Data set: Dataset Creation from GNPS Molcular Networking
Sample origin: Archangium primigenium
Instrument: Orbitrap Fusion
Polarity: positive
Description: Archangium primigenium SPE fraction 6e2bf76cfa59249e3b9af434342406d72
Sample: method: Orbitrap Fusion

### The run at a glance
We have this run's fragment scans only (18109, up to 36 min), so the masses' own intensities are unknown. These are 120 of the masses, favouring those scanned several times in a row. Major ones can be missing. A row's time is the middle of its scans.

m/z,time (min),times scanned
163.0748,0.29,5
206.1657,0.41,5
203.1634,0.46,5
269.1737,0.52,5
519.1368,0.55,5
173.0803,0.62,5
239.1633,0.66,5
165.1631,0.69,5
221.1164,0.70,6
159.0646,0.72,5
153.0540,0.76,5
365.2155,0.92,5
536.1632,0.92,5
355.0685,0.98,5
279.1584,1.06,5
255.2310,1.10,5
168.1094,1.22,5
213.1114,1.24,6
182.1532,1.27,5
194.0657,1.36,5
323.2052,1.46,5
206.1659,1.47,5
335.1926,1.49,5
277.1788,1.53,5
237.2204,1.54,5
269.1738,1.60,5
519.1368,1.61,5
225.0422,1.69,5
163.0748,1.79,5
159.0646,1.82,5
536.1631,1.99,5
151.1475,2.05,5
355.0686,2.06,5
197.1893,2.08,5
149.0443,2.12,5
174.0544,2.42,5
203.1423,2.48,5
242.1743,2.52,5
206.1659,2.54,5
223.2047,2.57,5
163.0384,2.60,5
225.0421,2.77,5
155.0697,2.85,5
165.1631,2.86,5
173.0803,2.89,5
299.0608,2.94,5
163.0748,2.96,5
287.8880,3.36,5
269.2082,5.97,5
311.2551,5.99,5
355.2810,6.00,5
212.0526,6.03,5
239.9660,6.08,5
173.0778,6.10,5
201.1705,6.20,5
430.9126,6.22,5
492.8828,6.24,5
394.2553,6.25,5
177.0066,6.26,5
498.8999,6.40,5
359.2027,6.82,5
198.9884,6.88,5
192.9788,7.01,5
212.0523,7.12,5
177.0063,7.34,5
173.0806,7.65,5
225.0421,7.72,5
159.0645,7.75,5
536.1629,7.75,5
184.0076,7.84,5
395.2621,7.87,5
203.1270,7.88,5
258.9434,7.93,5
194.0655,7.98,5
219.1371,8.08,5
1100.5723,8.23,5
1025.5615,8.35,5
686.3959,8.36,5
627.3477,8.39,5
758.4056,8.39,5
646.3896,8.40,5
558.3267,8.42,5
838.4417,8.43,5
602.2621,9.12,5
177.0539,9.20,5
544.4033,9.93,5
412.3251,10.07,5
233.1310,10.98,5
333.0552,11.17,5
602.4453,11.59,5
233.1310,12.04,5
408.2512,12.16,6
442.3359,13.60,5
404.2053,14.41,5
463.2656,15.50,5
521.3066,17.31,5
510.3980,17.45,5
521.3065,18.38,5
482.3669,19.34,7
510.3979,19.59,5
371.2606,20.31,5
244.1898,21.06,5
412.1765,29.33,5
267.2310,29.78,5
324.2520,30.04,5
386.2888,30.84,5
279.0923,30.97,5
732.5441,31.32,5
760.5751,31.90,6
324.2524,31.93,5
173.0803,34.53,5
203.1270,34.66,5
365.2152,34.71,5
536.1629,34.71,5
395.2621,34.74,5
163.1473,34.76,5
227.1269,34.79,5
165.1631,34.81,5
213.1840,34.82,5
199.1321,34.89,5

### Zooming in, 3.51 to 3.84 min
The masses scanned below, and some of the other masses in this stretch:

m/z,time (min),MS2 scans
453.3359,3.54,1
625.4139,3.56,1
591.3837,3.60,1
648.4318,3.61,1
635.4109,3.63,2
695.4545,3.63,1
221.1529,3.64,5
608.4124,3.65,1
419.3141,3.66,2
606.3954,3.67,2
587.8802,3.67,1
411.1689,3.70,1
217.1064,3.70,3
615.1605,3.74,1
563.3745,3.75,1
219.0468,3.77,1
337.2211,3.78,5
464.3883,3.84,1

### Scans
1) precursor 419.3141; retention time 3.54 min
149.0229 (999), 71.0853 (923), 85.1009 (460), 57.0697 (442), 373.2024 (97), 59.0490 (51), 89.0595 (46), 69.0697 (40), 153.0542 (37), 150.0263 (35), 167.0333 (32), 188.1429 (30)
Formula candidates: C26H43O4+, score 0.83. Under C26H43O4+: fragment formulas: 149.0229 C8H5O3+, 85.1009 C6H13+, 71.0853 C5H11+, 57.0697 C4H9+. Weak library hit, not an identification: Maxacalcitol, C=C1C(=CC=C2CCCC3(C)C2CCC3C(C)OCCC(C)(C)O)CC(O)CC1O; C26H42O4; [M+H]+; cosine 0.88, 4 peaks. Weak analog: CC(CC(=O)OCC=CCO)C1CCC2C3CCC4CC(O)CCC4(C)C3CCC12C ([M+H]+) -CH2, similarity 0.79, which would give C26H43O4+.

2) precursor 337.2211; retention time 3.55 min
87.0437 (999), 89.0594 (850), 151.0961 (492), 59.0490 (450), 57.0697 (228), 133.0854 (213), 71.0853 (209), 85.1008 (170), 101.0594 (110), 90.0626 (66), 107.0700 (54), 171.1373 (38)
C16H33O7+; most likely C16H32O7 as [M+H]+. No structure assigned.

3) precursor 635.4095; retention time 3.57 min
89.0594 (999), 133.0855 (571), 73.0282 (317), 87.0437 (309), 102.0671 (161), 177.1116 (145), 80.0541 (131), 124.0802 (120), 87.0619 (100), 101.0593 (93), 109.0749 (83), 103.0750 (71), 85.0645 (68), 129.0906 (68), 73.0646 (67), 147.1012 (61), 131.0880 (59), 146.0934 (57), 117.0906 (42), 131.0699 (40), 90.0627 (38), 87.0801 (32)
Fragments with one fitting formula: 103.0750 C5H11O2+, 101.0593 C5H9O2+, 89.0594 C4H9O2+, 87.0437 C4H7O2+, 73.0282 C3H5O2+. Commonly read as 89.0594 (polyethylene glycol unit), though other structures fit. Formula candidates: C31H59N2O11+, score 0.11; C34H60NaO9+, score 0.08.

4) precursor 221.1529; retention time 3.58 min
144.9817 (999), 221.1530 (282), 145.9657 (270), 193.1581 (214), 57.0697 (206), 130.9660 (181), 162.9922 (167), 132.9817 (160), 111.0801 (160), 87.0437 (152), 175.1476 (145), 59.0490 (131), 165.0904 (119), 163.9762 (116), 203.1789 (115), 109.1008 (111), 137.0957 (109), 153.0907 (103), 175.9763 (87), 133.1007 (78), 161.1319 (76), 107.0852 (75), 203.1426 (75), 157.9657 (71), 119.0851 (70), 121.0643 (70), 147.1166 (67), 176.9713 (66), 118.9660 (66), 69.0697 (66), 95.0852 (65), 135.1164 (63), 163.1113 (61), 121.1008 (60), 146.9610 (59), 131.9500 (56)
Precursor loses CO to 193.1581, CH2O2 to 175.1476, C4H8 to 165.0904, C5H8 to 153.0907. Fragments: 193.1581 C13H21O+, 57.0697 C4H9+. C14H21O2+; most likely C14H20O2 as [M+H]+. No structure assigned. Some main peaks are unassigned, so the spectrum may be mixed.

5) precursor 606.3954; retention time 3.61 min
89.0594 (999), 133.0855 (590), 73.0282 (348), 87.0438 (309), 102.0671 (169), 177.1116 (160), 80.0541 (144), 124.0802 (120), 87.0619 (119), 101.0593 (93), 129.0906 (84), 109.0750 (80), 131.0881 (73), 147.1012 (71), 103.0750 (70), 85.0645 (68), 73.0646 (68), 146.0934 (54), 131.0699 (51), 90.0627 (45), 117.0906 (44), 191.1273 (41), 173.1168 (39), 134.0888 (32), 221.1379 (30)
Fragments with one fitting formula: 129.0906 C7H13O2+, 101.0593 C5H9O2+, 89.0594 C4H9O2+, 87.0438 C4H7O2+, 73.0282 C3H5O2+. Commonly read as 89.0594 (polyethylene glycol unit), though other structures fit. Formula candidates: C32H57NNaO8+, score 0.11.

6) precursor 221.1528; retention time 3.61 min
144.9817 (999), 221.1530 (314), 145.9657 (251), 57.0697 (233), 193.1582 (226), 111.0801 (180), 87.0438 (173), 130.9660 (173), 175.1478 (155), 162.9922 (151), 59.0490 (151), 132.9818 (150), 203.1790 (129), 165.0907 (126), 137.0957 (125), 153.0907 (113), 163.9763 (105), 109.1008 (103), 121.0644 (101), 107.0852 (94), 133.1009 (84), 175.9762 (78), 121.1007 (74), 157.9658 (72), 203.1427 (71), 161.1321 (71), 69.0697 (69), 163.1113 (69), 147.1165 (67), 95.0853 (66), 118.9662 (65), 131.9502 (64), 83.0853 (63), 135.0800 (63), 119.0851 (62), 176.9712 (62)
Precursor loses CO to 193.1582, CH2O2 to 175.1478, C4H8 to 165.0907, C5H8 to 153.0907. Assigned ions: 193.1582 C13H21O+, 111.0801 C7H11O+, 57.0697 C4H9+. C14H21O2+; most likely C14H20O2 as [M+H]+. No structure assigned.

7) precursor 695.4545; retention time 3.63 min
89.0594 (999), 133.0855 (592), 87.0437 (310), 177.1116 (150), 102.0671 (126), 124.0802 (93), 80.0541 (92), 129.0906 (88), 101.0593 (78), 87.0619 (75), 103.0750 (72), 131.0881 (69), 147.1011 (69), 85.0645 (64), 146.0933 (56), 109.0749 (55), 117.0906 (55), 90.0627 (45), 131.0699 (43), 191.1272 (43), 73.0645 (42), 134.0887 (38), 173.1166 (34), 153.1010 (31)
Fragments with one fitting formula: 129.0906 C7H13O2+, 103.0750 C5H11O2+, 101.0593 C5H9O2+, 89.0594 C4H9O2+, 87.0437 C4H7O2+. Commonly read as 89.0594 (polyethylene glycol unit), though other structures fit. Formula candidates: C35H67O13+, score 0.39.

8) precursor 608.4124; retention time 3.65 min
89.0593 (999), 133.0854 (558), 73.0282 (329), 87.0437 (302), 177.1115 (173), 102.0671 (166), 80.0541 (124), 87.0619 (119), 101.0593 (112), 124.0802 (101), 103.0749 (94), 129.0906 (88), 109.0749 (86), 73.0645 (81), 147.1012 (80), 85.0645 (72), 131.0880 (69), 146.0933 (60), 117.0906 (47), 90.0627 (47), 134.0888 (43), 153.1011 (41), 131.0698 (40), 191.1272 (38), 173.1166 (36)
Fragments with one fitting formula: 103.0749 C5H11O2+, 101.0593 C5H9O2+, 89.0593 C4H9O2+, 87.0437 C4H7O2+, 73.0282 C3H5O2+. Commonly read as 89.0593 (polyethylene glycol unit), though other structures fit. Formula candidates: C34H58NO8+, score 0.22.

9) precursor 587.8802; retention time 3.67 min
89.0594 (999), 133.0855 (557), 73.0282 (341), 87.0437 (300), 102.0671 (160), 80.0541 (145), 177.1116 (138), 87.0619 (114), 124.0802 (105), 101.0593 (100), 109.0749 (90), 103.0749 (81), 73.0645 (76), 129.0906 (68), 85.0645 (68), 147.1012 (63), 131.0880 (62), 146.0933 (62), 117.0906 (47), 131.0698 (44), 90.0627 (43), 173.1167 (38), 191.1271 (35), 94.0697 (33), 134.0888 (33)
Fragments with one fitting formula: 103.0749 C5H11O2+, 101.0593 C5H9O2+, 89.0594 C4H9O2+, 87.0437 C4H7O2+, 73.0282 C3H5O2+. Commonly read as 89.0594 (polyethylene glycol unit), though other structures fit.

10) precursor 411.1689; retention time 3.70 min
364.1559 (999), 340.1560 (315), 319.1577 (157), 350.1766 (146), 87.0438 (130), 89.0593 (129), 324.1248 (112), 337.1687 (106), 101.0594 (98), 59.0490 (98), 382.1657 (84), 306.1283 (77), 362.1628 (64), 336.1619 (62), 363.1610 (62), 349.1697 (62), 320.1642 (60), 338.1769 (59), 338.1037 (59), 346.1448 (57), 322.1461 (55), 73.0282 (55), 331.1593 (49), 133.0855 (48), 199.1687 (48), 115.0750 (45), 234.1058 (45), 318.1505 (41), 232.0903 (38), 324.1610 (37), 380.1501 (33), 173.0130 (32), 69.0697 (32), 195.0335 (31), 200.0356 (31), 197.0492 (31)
Precursor loses C2H2O3 to 337.1687. Formula candidates: C26H23N2O3+, score 0.68. Top candidate: [M+H]+ of C26H22N2O3. Under C26H23N2O3+: fragments: 337.1687 C24H21N2+, 87.0438 C4H7O2+.

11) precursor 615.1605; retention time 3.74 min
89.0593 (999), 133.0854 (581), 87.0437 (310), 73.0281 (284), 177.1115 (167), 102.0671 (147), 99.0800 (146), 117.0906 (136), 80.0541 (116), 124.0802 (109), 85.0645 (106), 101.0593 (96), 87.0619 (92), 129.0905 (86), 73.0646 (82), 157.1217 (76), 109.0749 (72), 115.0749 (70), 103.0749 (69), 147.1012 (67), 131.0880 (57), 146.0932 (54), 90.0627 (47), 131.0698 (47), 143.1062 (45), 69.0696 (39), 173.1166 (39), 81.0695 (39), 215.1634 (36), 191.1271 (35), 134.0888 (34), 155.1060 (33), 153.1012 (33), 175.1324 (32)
Fragments with one fitting formula: 117.0906 C6H13O2+, 99.0800 C6H11O+, 89.0593 C4H9O2+, 87.0437 C4H7O2+, 73.0281 C3H5O2+. Commonly read as 89.0593 (polyethylene glycol unit), though other structures fit. Formula candidates: C20H31N4O18+, score 0.22; C19H35O22+, score 0.09.

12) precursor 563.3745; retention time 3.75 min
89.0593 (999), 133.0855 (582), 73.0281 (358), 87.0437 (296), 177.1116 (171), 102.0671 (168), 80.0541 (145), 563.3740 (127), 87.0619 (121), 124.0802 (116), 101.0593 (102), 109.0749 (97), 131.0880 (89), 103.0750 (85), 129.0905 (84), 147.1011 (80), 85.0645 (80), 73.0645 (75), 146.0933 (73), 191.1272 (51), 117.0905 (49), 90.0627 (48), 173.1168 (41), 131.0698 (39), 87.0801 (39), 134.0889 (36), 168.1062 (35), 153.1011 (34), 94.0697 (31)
Fragments with one fitting formula: 103.0750 C5H11O2+, 101.0593 C5H9O2+, 89.0593 C4H9O2+, 87.0437 C4H7O2+, 73.0281 C3H5O2+. Commonly read as 89.0593 (polyethylene glycol unit), though other structures fit. Formula candidates: C27H56NaO10+, score 0.20.

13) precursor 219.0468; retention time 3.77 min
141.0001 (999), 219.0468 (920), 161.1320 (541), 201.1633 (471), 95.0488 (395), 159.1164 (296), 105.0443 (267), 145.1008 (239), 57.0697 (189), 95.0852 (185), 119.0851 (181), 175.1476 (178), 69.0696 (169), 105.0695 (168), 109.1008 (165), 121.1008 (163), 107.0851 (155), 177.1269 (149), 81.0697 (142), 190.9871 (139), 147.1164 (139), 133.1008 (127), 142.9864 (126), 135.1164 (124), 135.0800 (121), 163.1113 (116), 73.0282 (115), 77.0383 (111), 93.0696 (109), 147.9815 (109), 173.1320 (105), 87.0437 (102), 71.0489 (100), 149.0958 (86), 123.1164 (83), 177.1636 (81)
Precursor loses C6H6 to 141.0001. Fragments: 141.0001 C6H5O2S+, 95.0488 C6H7O+. C12H10O2S, seen as [M+H]+; assigned to Diphenylsulfone, O=S(=O)(c1ccccc1)c1ccccc1.

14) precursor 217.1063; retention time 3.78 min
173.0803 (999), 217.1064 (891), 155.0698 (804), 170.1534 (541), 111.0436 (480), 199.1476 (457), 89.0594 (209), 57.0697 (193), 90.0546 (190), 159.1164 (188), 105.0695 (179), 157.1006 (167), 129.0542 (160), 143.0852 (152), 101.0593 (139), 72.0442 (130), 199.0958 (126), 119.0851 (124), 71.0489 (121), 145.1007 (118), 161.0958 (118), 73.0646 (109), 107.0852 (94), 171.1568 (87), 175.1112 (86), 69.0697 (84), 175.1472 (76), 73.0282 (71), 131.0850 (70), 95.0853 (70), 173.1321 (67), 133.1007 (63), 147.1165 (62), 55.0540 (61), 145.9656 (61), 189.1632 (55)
Precursor loses H2O to 199.0958, C6H10O4 to 71.0489. Fragments: 173.0803 C8H13O4+, 155.0698 C8H11O3+. Tentative composition C10H17O5+.

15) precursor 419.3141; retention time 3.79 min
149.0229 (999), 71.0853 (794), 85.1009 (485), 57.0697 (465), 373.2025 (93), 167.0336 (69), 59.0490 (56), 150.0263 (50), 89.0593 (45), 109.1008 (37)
Formula candidates: C26H43O4+, score 0.86. Under C26H43O4+: fragments: 149.0229 C8H5O3+, 85.1009 C6H13+, 71.0853 C5H11+, 57.0697 C4H9+. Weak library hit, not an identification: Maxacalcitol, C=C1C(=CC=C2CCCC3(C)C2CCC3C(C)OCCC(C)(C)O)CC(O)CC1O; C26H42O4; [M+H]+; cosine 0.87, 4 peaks. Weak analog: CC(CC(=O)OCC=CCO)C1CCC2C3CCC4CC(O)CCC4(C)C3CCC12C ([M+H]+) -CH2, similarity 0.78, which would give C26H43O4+.

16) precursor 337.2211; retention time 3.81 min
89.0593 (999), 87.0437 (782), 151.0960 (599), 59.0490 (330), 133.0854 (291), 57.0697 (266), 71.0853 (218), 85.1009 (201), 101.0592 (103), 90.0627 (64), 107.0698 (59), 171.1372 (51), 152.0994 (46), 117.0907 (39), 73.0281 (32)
Assigned product ions: 151.0960 C6H15O4+, 89.0593 C4H9O2+, 87.0437 C4H7O2+. C16H33O7+; most likely C16H32O7 as [M+H]+. No structure assigned.

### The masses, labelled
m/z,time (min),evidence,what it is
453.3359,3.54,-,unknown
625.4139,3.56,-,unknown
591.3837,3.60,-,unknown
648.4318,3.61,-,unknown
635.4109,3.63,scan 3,unknown
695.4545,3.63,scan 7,unknown
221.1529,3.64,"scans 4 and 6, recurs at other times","probably C14H20O2 [M+H]+ (the spectrum may be mixed) (perhaps background, or a peak's tail)"
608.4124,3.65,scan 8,unknown
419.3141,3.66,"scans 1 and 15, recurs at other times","unknown (perhaps background, or a peak's tail)"
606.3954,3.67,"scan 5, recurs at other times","unknown (perhaps background, or a peak's tail)"
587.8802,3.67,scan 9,unknown
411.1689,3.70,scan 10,unknown
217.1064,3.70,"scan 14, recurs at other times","tentatively C10H17O5+ (perhaps background, or a peak's tail)"
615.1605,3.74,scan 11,unknown
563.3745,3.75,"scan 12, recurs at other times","unknown (perhaps background, or a peak's tail)"
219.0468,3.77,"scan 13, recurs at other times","likely Diphenylsulfone, C12H10O2S [M+H]+, usually a lab contaminant (perhaps background, or a peak's tail)"
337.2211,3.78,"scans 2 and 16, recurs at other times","probably C16H32O7 [M+H]+ (perhaps background, or a peak's tail)"
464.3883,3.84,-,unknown